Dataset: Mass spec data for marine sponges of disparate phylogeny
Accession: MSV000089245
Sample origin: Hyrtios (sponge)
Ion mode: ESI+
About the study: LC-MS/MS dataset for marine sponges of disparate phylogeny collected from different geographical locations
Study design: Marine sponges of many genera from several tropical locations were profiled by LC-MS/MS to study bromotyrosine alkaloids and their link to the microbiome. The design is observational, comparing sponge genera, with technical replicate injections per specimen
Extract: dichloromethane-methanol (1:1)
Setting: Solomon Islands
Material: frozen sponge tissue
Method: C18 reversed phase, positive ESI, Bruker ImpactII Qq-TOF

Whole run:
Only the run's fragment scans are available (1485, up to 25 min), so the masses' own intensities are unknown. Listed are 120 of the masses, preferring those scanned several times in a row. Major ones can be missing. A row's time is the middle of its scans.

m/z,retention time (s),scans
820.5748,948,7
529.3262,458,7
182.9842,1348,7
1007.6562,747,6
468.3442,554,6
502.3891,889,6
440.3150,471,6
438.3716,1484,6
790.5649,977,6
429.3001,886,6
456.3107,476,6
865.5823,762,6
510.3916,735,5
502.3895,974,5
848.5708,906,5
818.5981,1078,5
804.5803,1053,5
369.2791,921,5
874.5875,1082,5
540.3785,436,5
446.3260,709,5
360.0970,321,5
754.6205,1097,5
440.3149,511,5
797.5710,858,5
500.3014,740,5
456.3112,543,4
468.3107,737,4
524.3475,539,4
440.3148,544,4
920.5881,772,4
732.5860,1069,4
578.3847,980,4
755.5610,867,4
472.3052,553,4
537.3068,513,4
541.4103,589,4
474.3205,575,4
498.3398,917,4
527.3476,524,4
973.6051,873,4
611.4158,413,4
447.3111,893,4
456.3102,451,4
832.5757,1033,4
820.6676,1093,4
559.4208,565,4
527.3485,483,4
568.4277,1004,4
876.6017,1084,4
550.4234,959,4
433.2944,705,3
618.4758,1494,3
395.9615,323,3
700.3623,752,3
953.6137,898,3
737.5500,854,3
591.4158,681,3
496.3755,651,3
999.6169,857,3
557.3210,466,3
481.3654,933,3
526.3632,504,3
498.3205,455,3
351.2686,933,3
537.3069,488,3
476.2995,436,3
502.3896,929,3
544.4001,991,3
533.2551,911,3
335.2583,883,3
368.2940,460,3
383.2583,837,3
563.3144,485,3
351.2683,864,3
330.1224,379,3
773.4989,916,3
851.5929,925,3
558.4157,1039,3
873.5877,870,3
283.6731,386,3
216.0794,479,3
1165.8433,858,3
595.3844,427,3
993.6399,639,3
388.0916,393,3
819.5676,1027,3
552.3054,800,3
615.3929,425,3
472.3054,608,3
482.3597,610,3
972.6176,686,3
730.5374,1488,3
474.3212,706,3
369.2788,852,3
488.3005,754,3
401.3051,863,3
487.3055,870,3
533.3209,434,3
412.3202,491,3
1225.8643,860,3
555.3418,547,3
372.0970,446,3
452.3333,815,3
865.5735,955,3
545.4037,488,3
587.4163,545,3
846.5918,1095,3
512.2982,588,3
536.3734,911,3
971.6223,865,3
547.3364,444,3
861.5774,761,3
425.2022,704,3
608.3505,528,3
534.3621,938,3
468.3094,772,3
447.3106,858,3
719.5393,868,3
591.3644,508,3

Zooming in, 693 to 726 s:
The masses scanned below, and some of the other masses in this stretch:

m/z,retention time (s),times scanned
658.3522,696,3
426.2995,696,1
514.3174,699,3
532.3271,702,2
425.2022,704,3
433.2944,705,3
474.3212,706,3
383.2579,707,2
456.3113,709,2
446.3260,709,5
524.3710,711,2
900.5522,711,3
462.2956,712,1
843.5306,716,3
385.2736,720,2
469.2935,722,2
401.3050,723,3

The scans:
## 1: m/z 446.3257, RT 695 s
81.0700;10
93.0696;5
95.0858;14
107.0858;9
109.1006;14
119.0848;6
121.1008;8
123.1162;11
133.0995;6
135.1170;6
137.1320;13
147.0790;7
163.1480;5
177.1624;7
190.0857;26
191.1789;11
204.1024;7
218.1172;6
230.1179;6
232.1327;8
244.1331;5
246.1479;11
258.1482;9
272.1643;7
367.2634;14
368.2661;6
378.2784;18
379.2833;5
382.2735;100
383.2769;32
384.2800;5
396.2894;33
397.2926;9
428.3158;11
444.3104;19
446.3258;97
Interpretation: The ion is C27H44NO4+. Estimated probability 1.00. Likely class: Steroids and steroid derivatives.
Peak formulas, by exact mass:
  446.3258 = C27H44NO4+ precursor
  428.3158 = C27H42NO3+ (H2O lost)
  396.2894 = C26H38NO2+
  382.2735 = C25H36NO2+
  378.2784 = C26H36NO+
  367.2634 = C25H35O2+
  272.1643 = C17H22NO2+
  258.1482 = C16H20NO2+
  246.1479 = C15H20NO2+
  244.1331 = C15H18NO2+
  232.1327 = C14H18NO2+
  230.1179 = C14H16NO2+
  218.1172 = C13H16NO2+
  204.1024 = C12H14NO2+
  190.0857 = C11H12NO2+
  177.1624 = C13H21+
  163.1480 = C12H19+
  147.0790 = C10H11O+
  137.1320 = C10H17+
  135.1170 = C10H15+
  123.1162 = C9H15+
  121.1008 = C9H13+
  119.0848 = C9H11+
  109.1006 = C8H13+
  107.0858 = C8H11+
  95.0858 = C7H11+
  93.0696 = C7H9+
  81.0700 = C6H9+

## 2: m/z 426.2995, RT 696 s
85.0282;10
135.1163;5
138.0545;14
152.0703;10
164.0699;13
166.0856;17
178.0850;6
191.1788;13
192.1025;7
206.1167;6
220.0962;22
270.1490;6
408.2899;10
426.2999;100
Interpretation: Ion C27H40NO3+, likely [M+H]+ of C27H39NO3; structure open. Estimated probability 0.78.
Peak formulas, by exact mass:
  426.2999 = C27H40NO3+ precursor
  408.2899 = C27H38NO2+ (H2O lost)
  270.1490 = C17H20NO2+
  220.0962 = C12H14NO3+
  206.1167 = C12H16NO2+
  192.1025 = C11H14NO2+
  178.0850 = C10H12NO2+
  166.0856 = C9H12NO2+
  164.0699 = C9H10NO2+
  152.0703 = C8H10NO2+
  138.0545 = C7H8NO2+
  135.1163 = C10H15+
  85.0282 = C4H5O2+

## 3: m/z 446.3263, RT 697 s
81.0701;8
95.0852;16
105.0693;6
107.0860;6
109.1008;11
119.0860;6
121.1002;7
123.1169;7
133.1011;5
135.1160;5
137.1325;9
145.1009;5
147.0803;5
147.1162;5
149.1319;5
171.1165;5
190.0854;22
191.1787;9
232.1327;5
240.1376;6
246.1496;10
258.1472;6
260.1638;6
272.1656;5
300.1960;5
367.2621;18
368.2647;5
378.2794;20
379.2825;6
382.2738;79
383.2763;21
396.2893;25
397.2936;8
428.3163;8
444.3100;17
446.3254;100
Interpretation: The ion is C27H44NO4+. Estimated probability 1.00. Likely class: Steroids and steroid derivatives.
Peak formulas, by exact mass:
  446.3254 = C27H44NO4+ precursor
  428.3163 = C27H42NO3+ (H2O lost)
  396.2893 = C26H38NO2+
  382.2738 = C25H36NO2+
  378.2794 = C26H36NO+
  367.2621 = C25H35O2+
  300.1960 = C19H26NO2+
  272.1656 = C17H22NO2+
  260.1638 = C16H22NO2+
  258.1472 = C16H20NO2+
  246.1496 = C15H20NO2+
  240.1376 = C16H18NO+
  232.1327 = C14H18NO2+
  190.0854 = C11H12NO2+
  171.1165 = C13H15+
  149.1319 = C11H17+
  147.1162 = C11H15+
  147.0803 = C10H11O+
  145.1009 = C11H13+
  137.1325 = C10H17+
  135.1160 = C10H15+
  133.1011 = C10H13+
  123.1169 = C9H15+
  121.1002 = C9H13+
  119.0860 = C9H11+
  109.1008 = C8H13+
  107.0860 = C8H11+
  105.0693 = C8H9+
  95.0852 = C7H11+
  81.0701 = C6H9+

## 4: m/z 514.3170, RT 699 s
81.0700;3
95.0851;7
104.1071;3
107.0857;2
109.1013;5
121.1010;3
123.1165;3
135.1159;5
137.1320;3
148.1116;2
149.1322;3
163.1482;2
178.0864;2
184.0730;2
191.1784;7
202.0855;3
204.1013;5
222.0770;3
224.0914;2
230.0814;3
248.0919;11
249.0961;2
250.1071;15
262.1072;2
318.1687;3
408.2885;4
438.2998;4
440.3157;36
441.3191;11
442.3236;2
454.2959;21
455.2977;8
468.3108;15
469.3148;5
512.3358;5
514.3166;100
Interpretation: The ion is C30H44NO6+. This ion alone may not settle the call. Estimated probability 0.90.
Peak formulas, by exact mass:
  514.3166 = C30H44NO6+ precursor
  468.3108 = C29H42NO4+ (CH2O2 lost)
  454.2959 = C28H40NO4+ (C2H4O2 lost)
  440.3157 = C28H42NO3+ (C2H2O3 lost)
  438.2998 = C28H40NO3+ (C2H4O3 lost)
  408.2885 = C27H38NO2+
  318.1687 = C18H24NO4+
  262.1072 = C14H16NO4+
  250.1071 = C13H16NO4+
  248.0919 = C13H14NO4+
  230.0814 = C13H12NO3+
  224.0914 = C11H14NO4+
  222.0770 = C11H12NO4+
  204.1013 = C12H14NO2+
  202.0855 = C12H12NO2+
  178.0864 = C10H12NO2+
  163.1482 = C12H19+
  149.1322 = C11H17+
  148.1116 = C10H14N+
  137.1320 = C10H17+
  135.1159 = C10H15+
  123.1165 = C9H15+
  121.1010 = C9H13+
  109.1013 = C8H13+
  107.0857 = C8H11+
  104.1071 = C5H14NO+
  95.0851 = C7H11+
  81.0700 = C6H9+

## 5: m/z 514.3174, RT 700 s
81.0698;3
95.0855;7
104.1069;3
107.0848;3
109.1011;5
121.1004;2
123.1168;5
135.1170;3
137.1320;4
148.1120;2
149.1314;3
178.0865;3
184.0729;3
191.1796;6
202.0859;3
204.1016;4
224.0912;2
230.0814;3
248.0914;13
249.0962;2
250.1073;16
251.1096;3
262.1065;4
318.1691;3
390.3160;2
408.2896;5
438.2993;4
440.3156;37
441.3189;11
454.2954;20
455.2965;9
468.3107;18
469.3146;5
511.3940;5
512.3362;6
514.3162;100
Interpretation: Best ion formula, uncertain: C30H44NO6+. This ion alone may not settle the call. Estimated probability 0.89.
Peak formulas, by exact mass:
  514.3162 = C30H44NO6+ precursor
  468.3107 = C29H42NO4+ (CH2O2 lost)
  454.2954 = C28H40NO4+ (C2H4O2 lost)
  440.3156 = C28H42NO3+ (C2H2O3 lost)
  438.2993 = C28H40NO3+ (C2H4O3 lost)
  408.2896 = C27H38NO2+
  390.3160 = C28H40N+
  318.1691 = C18H24NO4+
  262.1065 = C14H16NO4+
  250.1073 = C13H16NO4+
  248.0914 = C13H14NO4+
  230.0814 = C13H12NO3+
  224.0912 = C11H14NO4+
  204.1016 = C12H14NO2+
  202.0859 = C12H12NO2+
  178.0865 = C10H12NO2+
  149.1314 = C11H17+
  148.1120 = C10H14N+
  137.1320 = C10H17+
  135.1170 = C10H15+
  123.1168 = C9H15+
  121.1004 = C9H13+
  109.1011 = C8H13+
  107.0848 = C8H11+
  104.1069 = C5H14NO+
  95.0855 = C7H11+
  81.0698 = C6H9+

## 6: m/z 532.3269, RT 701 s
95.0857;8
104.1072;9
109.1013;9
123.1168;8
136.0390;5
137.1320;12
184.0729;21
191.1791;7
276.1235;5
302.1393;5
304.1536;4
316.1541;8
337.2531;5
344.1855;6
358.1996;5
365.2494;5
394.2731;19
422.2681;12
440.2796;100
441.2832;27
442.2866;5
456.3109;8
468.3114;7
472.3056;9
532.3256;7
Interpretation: Ion C30H46NO7+, likely [M+H]+ of C30H45NO7; structure open. Estimated probability 0.99.
Peak formulas, by exact mass:
  532.3256 = C30H46NO7+ precursor
  472.3056 = C28H42NO5+ (C2H4O2 lost)
  468.3114 = C29H42NO4+ (CH2O2 + H2O lost)
  456.3109 = C28H42NO4+ (C2H4O3 lost)
  440.2796 = C27H38NO4+ (C3H8O3 lost)
  422.2681 = C27H36NO3+
  394.2731 = C26H36NO2+
  365.2494 = C25H33O2+
  358.1996 = C21H28NO4+
  344.1855 = C20H26NO4+
  337.2531 = C24H33O+
  316.1541 = C18H22NO4+
  304.1536 = C17H22NO4+
  302.1393 = C17H20NO4+
  276.1235 = C15H18NO4+
  137.1320 = C10H17+
  136.0390 = C7H6NO2+
  123.1168 = C9H15+
  109.1013 = C8H13+
  104.1072 = C5H14NO+
  95.0857 = C7H11+

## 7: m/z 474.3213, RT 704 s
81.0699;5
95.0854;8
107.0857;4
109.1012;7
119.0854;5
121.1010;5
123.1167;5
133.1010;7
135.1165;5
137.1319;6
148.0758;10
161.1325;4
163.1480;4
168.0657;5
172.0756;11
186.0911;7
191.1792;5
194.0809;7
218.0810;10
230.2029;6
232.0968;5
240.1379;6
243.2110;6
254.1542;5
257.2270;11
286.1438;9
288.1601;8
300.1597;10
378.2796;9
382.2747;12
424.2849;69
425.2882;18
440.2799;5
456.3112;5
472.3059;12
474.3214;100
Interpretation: Ion C28H44NO5+, likely [M+H]+ of C28H43NO5; structure open. Estimated probability 0.99.
Peak formulas, by exact mass:
  474.3214 = C28H44NO5+ precursor
  456.3112 = C28H42NO4+ (H2O lost)
  440.2799 = C27H38NO4+
  424.2849 = C27H38NO3+
  382.2747 = C25H36NO2+ (C3H8O3 lost)
  378.2796 = C26H36NO+
  300.1597 = C18H22NO3+
  288.1601 = C17H22NO3+
  286.1438 = C17H20NO3+
  257.2270 = C19H29+
  254.1542 = C17H20NO+
  243.2110 = C18H27+
  240.1379 = C16H18NO+
  232.0968 = C13H14NO3+
  218.0810 = C12H12NO3+
  194.0809 = C10H12NO3+
  186.0911 = C12H12NO+
  172.0756 = C11H10NO+
  168.0657 = C8H10NO3+
  163.1480 = C12H19+
  161.1325 = C12H17+
  148.0758 = C9H10NO+
  137.1319 = C10H17+
  135.1165 = C10H15+
  133.1010 = C10H13+
  123.1167 = C9H15+
  121.1010 = C9H13+
  119.0854 = C9H11+
  109.1012 = C8H13+
  107.0857 = C8H11+
  95.0854 = C7H11+
  81.0699 = C6H9+

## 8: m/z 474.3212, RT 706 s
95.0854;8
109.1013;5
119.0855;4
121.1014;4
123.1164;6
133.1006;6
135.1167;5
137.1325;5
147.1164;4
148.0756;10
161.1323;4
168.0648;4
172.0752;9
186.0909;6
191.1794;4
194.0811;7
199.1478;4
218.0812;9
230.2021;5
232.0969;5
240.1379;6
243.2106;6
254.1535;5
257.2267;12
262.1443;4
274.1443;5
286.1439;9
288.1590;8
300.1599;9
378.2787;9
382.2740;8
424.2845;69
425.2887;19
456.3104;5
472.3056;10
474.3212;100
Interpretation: Ion C28H44NO5+, likely [M+H]+ of C28H43NO5; structure open. Estimated probability 0.99.
Peak formulas, by exact mass:
  474.3212 = C28H44NO5+ precursor
  456.3104 = C28H42NO4+ (H2O lost)
  424.2845 = C27H38NO3+
  382.2740 = C25H36NO2+ (C3H8O3 lost)
  378.2787 = C26H36NO+
  300.1599 = C18H22NO3+
  288.1590 = C17H22NO3+
  286.1439 = C17H20NO3+
  274.1443 = C16H20NO3+
  262.1443 = C15H20NO3+
  257.2267 = C19H29+
  254.1535 = C17H20NO+
  243.2106 = C18H27+
  240.1379 = C16H18NO+
  232.0969 = C13H14NO3+
  218.0812 = C12H12NO3+
  199.1478 = C15H19+
  194.0811 = C10H12NO3+
  186.0909 = C12H12NO+
  172.0752 = C11H10NO+
  168.0648 = C8H10NO3+
  161.1323 = C12H17+
  148.0756 = C9H10NO+
  147.1164 = C11H15+
  137.1325 = C10H17+
  135.1167 = C10H15+
  133.1006 = C10H13+
  123.1164 = C9H15+
  121.1014 = C9H13+
  119.0855 = C9H11+
  109.1013 = C8H13+
  95.0854 = C7H11+

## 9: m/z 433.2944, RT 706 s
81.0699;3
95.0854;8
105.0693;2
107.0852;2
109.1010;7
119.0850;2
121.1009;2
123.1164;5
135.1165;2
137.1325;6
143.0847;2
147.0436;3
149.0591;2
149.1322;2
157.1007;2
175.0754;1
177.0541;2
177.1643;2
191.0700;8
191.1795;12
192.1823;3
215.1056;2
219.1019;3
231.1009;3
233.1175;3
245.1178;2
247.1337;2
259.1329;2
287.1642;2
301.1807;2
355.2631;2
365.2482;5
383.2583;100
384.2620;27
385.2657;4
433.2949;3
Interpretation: Ion C26H41O5+, likely [M+H]+ of C26H40O5; structure open. Estimated probability 0.87.
Peak formulas, by exact mass:
  433.2949 = C26H41O5+ precursor
  383.2583 = C25H35O3+
  365.2482 = C25H33O2+
  191.0700 = C11H11O3+
  137.1325 = C10H17+
  123.1164 = C9H15+
  109.1010 = C8H13+
  95.0854 = C7H11+

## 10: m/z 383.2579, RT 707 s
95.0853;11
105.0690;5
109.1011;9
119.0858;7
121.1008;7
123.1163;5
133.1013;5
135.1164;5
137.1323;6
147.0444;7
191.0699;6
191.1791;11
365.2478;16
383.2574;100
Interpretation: The ion is C25H35O3+. Estimated probability 1.00.
Peak formulas, by exact mass:
  383.2574 = C25H35O3+ precursor
  365.2478 = C25H33O2+ (H2O lost)
  191.0699 = C11H11O3+
  147.0444 = C9H7O2+
  137.1323 = C10H17+
  135.1164 = C10H15+
  133.1013 = C10H13+
  123.1163 = C9H15+
  121.1008 = C9H13+
  119.0858 = C9H11+
  109.1011 = C8H13+
  105.0690 = C8H9+
  95.0853 = C7H11+

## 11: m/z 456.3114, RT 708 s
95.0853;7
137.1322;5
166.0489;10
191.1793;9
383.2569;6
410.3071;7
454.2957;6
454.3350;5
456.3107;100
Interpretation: Best ion formula, uncertain: C28H42NO4+. Estimated probability 0.65.
Peak formulas, by exact mass:
  456.3107 = C28H42NO4+ precursor
  410.3071 = C27H40NO2+ (CH2O2 lost)
  383.2569 = C25H35O3+ (C3H7NO lost)
  166.0489 = C8H8NO3+
  137.1322 = C10H17+
  95.0853 = C7H11+

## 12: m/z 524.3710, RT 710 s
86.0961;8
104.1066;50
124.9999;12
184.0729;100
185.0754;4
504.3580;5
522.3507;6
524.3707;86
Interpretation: lysophosphatidylcholine; LPC 18:0; C26H54NO7P; [M+H]+.
Peak formulas, by exact mass:
  524.3707 = C26H55NO7P+ precursor
  184.0729 = C5H15NO4P+
  124.9999 = C2H6O4P+
  104.1066 = C5H14NO+
  86.0961 = C5H12N+

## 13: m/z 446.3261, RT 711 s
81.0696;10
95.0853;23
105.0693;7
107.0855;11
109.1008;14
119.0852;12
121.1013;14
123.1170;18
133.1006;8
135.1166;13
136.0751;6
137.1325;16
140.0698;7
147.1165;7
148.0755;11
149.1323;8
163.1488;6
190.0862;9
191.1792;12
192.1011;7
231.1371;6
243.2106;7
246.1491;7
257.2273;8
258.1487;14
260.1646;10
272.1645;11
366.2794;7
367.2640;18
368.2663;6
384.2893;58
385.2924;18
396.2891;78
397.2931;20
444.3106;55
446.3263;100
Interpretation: The ion is C27H44NO4+. Estimated probability 1.00. Likely class: Steroids and steroid derivatives.
Peak formulas, by exact mass:
  446.3263 = C27H44NO4+ precursor
  396.2891 = C26H38NO2+
  384.2893 = C25H38NO2+ (C2H6O2 lost)
  367.2640 = C25H35O2+
  366.2794 = C25H36NO+
  272.1645 = C17H22NO2+
  260.1646 = C16H22NO2+
  258.1487 = C16H20NO2+
  257.2273 = C19H29+
  246.1491 = C15H20NO2+
  243.2106 = C18H27+
  231.1371 = C15H19O2+
  192.1011 = C11H14NO2+
  190.0862 = C11H12NO2+
  163.1488 = C12H19+
  149.1323 = C11H17+
  148.0755 = C9H10NO+
  147.1165 = C11H15+
  140.0698 = C7H10NO2+
  137.1325 = C10H17+
  136.0751 = C8H10NO+
  135.1166 = C10H15+
  133.1006 = C10H13+
  123.1170 = C9H15+
  121.1013 = C9H13+
  119.0852 = C9H11+
  109.1008 = C8H13+
  107.0855 = C8H11+
  105.0693 = C8H9+
  95.0853 = C7H11+
  81.0696 = C6H9+

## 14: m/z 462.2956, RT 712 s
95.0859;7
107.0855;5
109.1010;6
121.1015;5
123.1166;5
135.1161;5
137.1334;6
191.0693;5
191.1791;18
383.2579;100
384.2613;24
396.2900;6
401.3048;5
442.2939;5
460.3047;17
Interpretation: Tentative formulas, best first: C25H40N3O5+ 0.19. Small ions: 137.1334 C10H17+, 123.1166 C9H15+, 109.1010 C8H13+, 95.0859 C7H11+.

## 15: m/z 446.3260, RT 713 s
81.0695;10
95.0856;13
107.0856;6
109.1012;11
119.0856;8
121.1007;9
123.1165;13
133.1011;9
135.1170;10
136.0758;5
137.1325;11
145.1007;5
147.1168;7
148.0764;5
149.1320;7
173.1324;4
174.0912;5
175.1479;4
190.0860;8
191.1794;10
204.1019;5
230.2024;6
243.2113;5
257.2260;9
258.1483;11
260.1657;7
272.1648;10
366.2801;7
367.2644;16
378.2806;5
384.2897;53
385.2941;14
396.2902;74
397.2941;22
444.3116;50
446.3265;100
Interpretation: The ion is C27H44NO4+. Estimated probability 1.00. Likely class: Steroids and steroid derivatives.
Peak formulas, by exact mass:
  446.3265 = C27H44NO4+ precursor
  396.2902 = C26H38NO2+
  384.2897 = C25H38NO2+ (C2H6O2 lost)
  378.2806 = C26H36NO+
  367.2644 = C25H35O2+
  366.2801 = C25H36NO+
  272.1648 = C17H22NO2+
  260.1657 = C16H22NO2+
  258.1483 = C16H20NO2+
  257.2260 = C19H29+
  243.2113 = C18H27+
  204.1019 = C12H14NO2+
  190.0860 = C11H12NO2+
  175.1479 = C13H19+
  174.0912 = C11H12NO+
  173.1324 = C13H17+
  149.1320 = C11H17+
  148.0764 = C9H10NO+
  147.1168 = C11H15+
  145.1007 = C11H13+
  137.1325 = C10H17+
  136.0758 = C8H10NO+
  135.1170 = C10H15+
  133.1011 = C10H13+
  123.1165 = C9H15+
  121.1007 = C9H13+
  119.0856 = C9H11+
  109.1012 = C8H13+
  107.0856 = C8H11+
  95.0856 = C7H11+
  81.0695 = C6H9+

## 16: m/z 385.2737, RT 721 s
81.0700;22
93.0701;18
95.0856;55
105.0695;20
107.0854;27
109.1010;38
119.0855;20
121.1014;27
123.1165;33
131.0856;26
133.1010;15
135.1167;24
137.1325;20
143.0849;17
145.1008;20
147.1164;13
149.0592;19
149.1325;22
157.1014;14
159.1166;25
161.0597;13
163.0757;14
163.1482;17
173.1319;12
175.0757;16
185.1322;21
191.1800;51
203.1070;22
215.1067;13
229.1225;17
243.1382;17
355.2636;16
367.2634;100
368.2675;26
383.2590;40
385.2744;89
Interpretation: The ion is C25H37O3+. Estimated probability 1.00.
Peak formulas, by exact mass:
  385.2744 = C25H37O3+ precursor
  367.2634 = C25H35O2+ (H2O lost)
  355.2636 = C24H35O2+ (CH2O lost)
  243.1382 = C16H19O2+
  229.1225 = C15H17O2+
  215.1067 = C14H15O2+
  203.1070 = C13H15O2+
  185.1322 = C14H17+
  175.0757 = C11H11O2+
  173.1319 = C13H17+
  163.1482 = C12H19+
  163.0757 = C10H11O2+
  161.0597 = C10H9O2+
  159.1166 = C12H15+
  157.1014 = C12H13+
  149.1325 = C11H17+
  149.0592 = C9H9O2+
  147.1164 = C11H15+
  145.1008 = C11H13+
  143.0849 = C11H11+
  137.1325 = C10H17+
  135.1167 = C10H15+
  133.1010 = C10H13+
  131.0856 = C10H11+
  123.1165 = C9H15+
  121.1014 = C9H13+
  119.0855 = C9H11+
  109.1010 = C8H13+
  107.0854 = C8H11+
  105.0695 = C8H9+
  95.0856 = C7H11+
  93.0701 = C7H9+
  81.0700 = C6H9+

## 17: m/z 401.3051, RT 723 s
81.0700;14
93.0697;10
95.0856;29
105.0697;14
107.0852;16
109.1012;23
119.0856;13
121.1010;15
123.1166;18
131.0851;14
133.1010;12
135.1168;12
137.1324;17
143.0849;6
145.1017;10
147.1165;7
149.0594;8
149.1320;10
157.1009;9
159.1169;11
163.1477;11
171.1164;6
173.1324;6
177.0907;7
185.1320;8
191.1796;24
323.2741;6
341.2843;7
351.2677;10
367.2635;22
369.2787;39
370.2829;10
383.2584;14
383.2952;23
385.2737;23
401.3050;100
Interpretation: The ion is C26H41O3+. Estimated probability 1.00.
Peak formulas, by exact mass:
  401.3050 = C26H41O3+ precursor
  385.2737 = C25H37O3+ (CH4 lost)
  383.2952 = C26H39O2+ (H2O lost)
  369.2787 = C25H37O2+ (CH4O lost)
  367.2635 = C25H35O2+
  351.2677 = C25H35O+
  341.2843 = C24H37O+ (C2H4O2 lost)
  323.2741 = C24H35+ (C2H6O3 lost)
  185.1320 = C14H17+
  177.0907 = C11H13O2+
  173.1324 = C13H17+
  171.1164 = C13H15+
  163.1477 = C12H19+
  159.1169 = C12H15+
  157.1009 = C12H13+
  149.1320 = C11H17+
  149.0594 = C9H9O2+
  147.1165 = C11H15+
  145.1017 = C11H13+
  143.0849 = C11H11+
  137.1324 = C10H17+
  135.1168 = C10H15+
  133.1010 = C10H13+
  131.0851 = C10H11+
  123.1166 = C9H15+
  121.1010 = C9H13+
  119.0856 = C9H11+
  109.1012 = C8H13+
  107.0852 = C8H11+
  105.0697 = C8H9+
  95.0856 = C7H11+
  93.0697 = C7H9+
  81.0700 = C6H9+

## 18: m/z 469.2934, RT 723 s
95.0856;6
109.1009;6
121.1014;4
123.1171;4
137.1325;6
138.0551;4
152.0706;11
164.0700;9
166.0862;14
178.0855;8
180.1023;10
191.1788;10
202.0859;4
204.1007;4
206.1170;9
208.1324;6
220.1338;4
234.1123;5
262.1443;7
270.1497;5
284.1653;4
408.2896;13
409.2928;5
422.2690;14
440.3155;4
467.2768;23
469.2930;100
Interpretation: Best ion formula, uncertain: C27H42NaO5+. This ion alone may not settle the call.

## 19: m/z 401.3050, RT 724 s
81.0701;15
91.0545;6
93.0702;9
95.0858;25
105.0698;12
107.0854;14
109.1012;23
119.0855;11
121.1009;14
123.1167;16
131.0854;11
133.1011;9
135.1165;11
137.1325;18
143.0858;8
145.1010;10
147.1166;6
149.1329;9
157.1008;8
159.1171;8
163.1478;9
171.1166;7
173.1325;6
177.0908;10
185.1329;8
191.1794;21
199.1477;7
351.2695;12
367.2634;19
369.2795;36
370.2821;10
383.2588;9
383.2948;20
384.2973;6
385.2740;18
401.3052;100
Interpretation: The ion is C26H41O3+. Estimated probability 1.00.
Peak formulas, by exact mass:
  401.3052 = C26H41O3+ precursor
  385.2740 = C25H37O3+ (CH4 lost)
  383.2948 = C26H39O2+ (H2O lost)
  369.2795 = C25H37O2+ (CH4O lost)
  367.2634 = C25H35O2+
  351.2695 = C25H35O+
  199.1477 = C15H19+
  185.1329 = C14H17+
  177.0908 = C11H13O2+
  173.1325 = C13H17+
  171.1166 = C13H15+
  163.1478 = C12H19+
  159.1171 = C12H15+
  157.1008 = C12H13+
  149.1329 = C11H17+
  147.1166 = C11H15+
  145.1010 = C11H13+
  143.0858 = C11H11+
  137.1325 = C10H17+
  135.1165 = C10H15+
  133.1011 = C10H13+
  131.0854 = C10H11+
  123.1167 = C9H15+
  121.1009 = C9H13+
  119.0855 = C9H11+
  109.1012 = C8H13+
  107.0854 = C8H11+
  105.0698 = C8H9+
  95.0858 = C7H11+
  93.0702 = C7H9+
  91.0545 = C7H7+
  81.0701 = C6H9+

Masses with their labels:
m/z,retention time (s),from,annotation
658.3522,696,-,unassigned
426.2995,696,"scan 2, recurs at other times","probably C27H39NO3 [M+H]+ (perhaps background, or a peak's tail)"
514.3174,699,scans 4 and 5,probably C30H44NO6+
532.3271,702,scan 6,probably C30H45NO7 [M+H]+
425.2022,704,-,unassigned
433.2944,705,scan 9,probably C26H40O5 [M+H]+
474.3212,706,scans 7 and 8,probably C28H43NO5 [M+H]+
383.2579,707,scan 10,C25H35O3+
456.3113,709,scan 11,tentatively C28H42NO4+
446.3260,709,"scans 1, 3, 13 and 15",C27H44NO4+
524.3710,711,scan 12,"LPC 18:0, C26H54NO7P [M+H]+"
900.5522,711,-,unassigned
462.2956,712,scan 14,unassigned
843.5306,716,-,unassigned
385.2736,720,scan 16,C25H37O3+
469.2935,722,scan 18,tentatively C27H42NaO5+
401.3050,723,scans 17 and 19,C26H41O3+